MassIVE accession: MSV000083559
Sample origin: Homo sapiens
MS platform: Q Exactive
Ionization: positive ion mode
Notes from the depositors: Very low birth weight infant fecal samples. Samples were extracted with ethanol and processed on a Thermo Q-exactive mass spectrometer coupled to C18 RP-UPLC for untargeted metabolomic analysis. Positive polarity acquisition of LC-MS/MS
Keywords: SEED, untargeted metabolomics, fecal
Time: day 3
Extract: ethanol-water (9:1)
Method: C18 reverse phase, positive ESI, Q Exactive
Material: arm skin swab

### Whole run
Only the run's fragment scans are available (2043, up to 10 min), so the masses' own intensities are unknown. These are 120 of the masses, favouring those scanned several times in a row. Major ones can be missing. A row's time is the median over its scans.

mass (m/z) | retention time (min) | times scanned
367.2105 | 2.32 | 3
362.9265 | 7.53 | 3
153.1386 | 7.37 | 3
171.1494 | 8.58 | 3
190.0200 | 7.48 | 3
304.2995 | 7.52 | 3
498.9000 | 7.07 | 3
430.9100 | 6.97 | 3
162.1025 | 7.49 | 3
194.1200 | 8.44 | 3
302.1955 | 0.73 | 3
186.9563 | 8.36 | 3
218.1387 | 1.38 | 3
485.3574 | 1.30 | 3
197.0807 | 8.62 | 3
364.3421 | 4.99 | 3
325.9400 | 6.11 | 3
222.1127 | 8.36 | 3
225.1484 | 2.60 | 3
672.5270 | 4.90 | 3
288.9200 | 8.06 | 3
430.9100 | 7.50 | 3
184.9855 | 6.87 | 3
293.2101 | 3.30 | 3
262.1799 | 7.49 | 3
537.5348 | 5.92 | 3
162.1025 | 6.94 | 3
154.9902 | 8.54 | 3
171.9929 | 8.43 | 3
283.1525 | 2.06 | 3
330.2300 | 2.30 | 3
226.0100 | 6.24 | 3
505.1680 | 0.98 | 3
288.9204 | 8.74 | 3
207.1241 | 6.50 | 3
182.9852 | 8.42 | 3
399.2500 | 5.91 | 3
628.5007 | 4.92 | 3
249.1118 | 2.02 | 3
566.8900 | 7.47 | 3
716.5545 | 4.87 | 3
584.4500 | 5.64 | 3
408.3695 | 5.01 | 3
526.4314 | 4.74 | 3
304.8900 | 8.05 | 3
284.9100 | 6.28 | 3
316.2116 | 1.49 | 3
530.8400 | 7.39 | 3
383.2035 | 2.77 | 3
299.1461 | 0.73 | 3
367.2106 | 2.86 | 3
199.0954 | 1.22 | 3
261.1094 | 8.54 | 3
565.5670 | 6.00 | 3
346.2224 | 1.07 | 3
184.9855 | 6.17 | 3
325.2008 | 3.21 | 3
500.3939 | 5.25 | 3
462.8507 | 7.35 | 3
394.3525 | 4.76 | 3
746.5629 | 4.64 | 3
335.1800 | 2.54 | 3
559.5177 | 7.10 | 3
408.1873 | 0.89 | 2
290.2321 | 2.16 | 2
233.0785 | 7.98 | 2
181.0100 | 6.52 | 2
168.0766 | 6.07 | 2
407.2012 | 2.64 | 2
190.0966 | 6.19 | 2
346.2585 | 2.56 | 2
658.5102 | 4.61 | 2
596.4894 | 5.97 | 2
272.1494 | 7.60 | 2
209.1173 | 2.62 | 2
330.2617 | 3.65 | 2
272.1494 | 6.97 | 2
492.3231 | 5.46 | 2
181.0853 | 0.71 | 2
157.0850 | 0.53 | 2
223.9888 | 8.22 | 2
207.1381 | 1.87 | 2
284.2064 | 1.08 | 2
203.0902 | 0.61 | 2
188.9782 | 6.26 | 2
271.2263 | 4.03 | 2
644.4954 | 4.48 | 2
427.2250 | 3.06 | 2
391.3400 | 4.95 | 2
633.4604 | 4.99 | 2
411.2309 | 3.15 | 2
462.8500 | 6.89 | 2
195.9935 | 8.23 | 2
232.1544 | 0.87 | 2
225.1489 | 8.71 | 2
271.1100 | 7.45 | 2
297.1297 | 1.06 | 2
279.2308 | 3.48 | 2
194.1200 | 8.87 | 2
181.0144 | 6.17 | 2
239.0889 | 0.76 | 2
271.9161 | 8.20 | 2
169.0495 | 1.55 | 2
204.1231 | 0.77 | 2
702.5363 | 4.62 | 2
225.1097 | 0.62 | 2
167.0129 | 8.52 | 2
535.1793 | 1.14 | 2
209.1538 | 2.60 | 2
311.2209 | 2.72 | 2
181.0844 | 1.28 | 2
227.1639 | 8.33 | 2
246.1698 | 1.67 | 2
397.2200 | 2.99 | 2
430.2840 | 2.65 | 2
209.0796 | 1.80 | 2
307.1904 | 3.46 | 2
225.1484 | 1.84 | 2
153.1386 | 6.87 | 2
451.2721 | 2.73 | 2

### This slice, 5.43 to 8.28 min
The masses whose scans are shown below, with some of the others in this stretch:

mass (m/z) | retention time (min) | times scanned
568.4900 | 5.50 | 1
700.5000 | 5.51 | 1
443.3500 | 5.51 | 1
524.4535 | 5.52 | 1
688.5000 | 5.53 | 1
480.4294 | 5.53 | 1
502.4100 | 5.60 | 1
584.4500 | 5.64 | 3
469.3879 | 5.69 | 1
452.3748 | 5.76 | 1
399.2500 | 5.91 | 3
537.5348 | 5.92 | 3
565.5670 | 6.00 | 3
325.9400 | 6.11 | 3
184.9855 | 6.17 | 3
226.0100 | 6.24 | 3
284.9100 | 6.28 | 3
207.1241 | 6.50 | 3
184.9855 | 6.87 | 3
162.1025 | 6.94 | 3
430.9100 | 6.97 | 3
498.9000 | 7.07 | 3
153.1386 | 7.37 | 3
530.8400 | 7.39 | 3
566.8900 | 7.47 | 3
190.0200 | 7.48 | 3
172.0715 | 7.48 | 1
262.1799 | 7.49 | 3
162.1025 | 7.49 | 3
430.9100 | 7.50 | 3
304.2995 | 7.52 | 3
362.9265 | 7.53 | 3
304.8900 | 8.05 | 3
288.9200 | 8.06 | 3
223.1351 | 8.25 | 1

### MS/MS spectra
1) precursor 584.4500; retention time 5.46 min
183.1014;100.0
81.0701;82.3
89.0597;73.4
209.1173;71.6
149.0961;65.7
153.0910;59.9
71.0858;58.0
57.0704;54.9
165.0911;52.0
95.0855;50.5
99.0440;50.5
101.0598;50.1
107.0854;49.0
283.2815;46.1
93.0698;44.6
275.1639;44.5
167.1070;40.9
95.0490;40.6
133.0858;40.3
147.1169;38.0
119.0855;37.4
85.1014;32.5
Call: Composition C33H62NO7+; not identified further.

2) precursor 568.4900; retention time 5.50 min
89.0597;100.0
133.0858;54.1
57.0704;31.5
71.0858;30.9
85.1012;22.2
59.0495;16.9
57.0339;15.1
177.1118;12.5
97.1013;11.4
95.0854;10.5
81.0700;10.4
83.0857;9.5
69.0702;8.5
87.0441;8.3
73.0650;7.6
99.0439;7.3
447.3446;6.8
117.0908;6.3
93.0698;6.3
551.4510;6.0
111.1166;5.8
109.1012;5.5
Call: Low-mass fragments fit 89.0597 C4H9O2+, 85.1012 C6H13+, 71.0858 C5H11+, 59.0495 C3H7O+, 57.0704 C4H9+. Commonly read as 89.0597 (polyethylene glycol unit), though other structures fit.

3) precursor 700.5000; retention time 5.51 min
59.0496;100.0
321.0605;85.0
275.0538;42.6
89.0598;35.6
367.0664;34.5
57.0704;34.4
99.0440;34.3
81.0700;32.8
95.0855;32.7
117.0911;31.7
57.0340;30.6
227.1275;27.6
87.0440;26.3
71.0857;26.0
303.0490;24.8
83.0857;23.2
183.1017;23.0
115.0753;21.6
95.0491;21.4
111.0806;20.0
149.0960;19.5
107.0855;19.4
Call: Low-mass fragments fit 95.0855 C7H11+, 89.0598 C4H9O2+, 81.0700 C6H9+, 59.0496 C3H7O+, 57.0704 C4H9+. Commonly read as 89.0598 (polyethylene glycol unit), though other structures fit.

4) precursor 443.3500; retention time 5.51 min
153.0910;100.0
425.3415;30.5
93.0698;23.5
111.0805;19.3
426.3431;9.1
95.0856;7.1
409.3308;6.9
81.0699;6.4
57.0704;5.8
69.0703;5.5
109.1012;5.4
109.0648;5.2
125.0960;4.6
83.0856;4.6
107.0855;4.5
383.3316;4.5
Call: Precursor loses H2O to 425.3415. C29H47O3+; most likely C29H46O3 as [M+H]+. No structure assigned.
Chance of each structure for C29H46O3 [M+H]+: 7-Oxocholesteryl acetate, CC(=O)OC1CCC2(C)C(=CC(=O)C3C2CCC2(C)C(C(C)CCCC(C)C)CCC32)C1 (24%) | CC(=O)C1(O)CCC2(C)C(=CC(=O)C3C2CCC2(C)C(C(C)CCCC(C)C)CCC32)C1 (4%) | none of these (72%)

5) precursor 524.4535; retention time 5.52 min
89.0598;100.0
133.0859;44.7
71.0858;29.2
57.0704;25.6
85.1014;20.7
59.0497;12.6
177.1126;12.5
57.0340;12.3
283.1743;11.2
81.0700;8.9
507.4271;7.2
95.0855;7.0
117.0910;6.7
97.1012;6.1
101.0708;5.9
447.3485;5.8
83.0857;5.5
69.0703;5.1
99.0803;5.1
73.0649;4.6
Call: [M+NH4]+ of C28H58O7; a weak lead is CCCCCCCCCCCCCCCCOCCOCCOCCOCCOCCOCCO or something close to it.

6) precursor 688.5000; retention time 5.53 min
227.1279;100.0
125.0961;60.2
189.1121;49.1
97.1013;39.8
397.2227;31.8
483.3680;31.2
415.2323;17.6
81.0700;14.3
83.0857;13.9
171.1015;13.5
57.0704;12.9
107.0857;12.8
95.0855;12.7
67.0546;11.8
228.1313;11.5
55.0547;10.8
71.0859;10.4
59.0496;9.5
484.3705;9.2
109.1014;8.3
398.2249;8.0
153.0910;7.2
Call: Ion formula probably C37H70NO10+.

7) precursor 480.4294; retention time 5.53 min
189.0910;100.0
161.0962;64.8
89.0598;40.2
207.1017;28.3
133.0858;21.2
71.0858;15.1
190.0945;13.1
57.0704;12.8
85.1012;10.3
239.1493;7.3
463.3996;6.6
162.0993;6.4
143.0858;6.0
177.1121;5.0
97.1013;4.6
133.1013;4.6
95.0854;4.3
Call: Low-mass fragments fit 143.0858 C11H11+, 89.0598 C4H9O2+, 85.1012 C6H13+, 71.0858 C5H11+, 57.0704 C4H9+. Commonly read as 89.0598 (polyethylene glycol unit), though other structures fit.

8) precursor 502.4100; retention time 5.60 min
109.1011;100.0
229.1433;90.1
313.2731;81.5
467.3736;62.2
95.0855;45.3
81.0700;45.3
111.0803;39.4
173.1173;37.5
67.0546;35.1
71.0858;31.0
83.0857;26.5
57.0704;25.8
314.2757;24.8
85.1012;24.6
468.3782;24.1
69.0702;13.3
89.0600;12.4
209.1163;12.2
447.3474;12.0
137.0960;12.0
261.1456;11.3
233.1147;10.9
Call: Precursor loses H2O + NH3 to 467.3736. Ion formula probably C28H56NO6+.

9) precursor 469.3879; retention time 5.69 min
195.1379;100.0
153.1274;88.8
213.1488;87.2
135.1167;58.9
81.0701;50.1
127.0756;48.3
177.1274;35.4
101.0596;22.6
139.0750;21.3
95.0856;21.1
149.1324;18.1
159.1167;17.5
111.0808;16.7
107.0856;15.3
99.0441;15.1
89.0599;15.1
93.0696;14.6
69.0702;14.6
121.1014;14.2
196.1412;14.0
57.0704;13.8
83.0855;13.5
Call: Ion formula probably C28H53O5+. Another ion of the same compound would help confirm this.

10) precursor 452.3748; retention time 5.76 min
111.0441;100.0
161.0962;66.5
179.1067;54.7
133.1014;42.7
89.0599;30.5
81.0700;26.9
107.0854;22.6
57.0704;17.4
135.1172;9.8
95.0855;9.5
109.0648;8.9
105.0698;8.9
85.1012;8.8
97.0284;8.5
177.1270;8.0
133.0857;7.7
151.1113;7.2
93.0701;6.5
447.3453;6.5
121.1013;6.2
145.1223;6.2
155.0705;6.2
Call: Ion formula probably C27H50NO4+.

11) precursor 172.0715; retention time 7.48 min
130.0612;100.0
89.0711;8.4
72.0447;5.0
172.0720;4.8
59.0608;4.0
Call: Precursor loses C2H2O to 130.0612. C6H10N3O3+; most likely C6H9N3O3 as [M+H]+. No structure assigned. A better scan would help confirm this.
Chance of each structure for C6H9N3O3 [M+H]+: CC(=O)NC1CNC(=O)NC1=O (in silico) (8%) | N-(4-methyl-2,5-dioxoimidazolidin-4-yl)acetamide, CC(=O)NC1(C)NC(=O)NC1=O (8%) | N-[(2,5-dioxoimidazolidin-4-yl)methyl]acetamide, CC(=O)NCC1NC(=O)NC1=O (6%) | N-(3-methyl-2,5-dioxoimidazolidin-4-yl)acetamide, CC(=O)NC1C(=O)NC(=O)N1C (4%) | none of these (74%)

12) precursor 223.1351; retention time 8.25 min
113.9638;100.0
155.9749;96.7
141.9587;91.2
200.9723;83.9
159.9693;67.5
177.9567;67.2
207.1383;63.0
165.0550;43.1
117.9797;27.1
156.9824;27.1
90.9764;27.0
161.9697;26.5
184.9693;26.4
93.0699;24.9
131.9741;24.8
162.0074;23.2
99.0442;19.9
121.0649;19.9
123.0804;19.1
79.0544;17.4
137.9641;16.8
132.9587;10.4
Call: Low-mass fragments fit 79.0544 C6H7+.

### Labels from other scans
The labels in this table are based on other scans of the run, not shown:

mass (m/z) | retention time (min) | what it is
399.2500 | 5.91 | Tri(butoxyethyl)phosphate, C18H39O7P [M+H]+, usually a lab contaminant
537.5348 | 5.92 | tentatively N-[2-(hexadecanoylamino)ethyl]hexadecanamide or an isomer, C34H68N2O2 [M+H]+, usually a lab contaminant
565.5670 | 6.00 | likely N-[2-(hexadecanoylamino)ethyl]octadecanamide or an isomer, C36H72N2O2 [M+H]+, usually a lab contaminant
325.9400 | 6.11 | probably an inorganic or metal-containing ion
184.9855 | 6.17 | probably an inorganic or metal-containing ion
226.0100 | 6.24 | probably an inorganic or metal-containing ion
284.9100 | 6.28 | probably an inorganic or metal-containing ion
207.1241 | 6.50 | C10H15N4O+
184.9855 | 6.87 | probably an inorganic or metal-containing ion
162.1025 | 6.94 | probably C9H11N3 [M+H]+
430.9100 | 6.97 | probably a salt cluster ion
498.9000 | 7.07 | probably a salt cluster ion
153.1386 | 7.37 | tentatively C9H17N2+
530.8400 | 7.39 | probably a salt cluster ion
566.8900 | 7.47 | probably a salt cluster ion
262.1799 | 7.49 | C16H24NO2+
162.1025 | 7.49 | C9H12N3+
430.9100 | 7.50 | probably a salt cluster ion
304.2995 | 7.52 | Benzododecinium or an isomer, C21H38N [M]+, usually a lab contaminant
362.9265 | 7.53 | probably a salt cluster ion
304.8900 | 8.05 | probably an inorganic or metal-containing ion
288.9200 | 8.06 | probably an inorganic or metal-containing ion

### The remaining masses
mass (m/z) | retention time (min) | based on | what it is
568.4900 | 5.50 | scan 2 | unknown
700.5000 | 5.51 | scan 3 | unknown
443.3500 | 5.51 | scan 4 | probably C29H46O3 [M+H]+
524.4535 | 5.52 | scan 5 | tentatively CCCCCCCCCCCCCCCCOCCOCCOCCOCCOCCOCCO or an isomer, C28H58O7 [M+NH4]+, usually a lab contaminant
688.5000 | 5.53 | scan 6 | tentatively C37H70NO10+
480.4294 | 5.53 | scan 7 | unknown
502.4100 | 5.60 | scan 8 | tentatively C28H56NO6+
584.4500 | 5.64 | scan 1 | C33H62NO7+
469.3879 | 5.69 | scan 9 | tentatively C28H53O5+
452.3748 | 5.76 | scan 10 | tentatively C27H50NO4+
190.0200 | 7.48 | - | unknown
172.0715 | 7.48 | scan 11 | probably C6H9N3O3 [M+H]+
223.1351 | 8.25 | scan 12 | unknown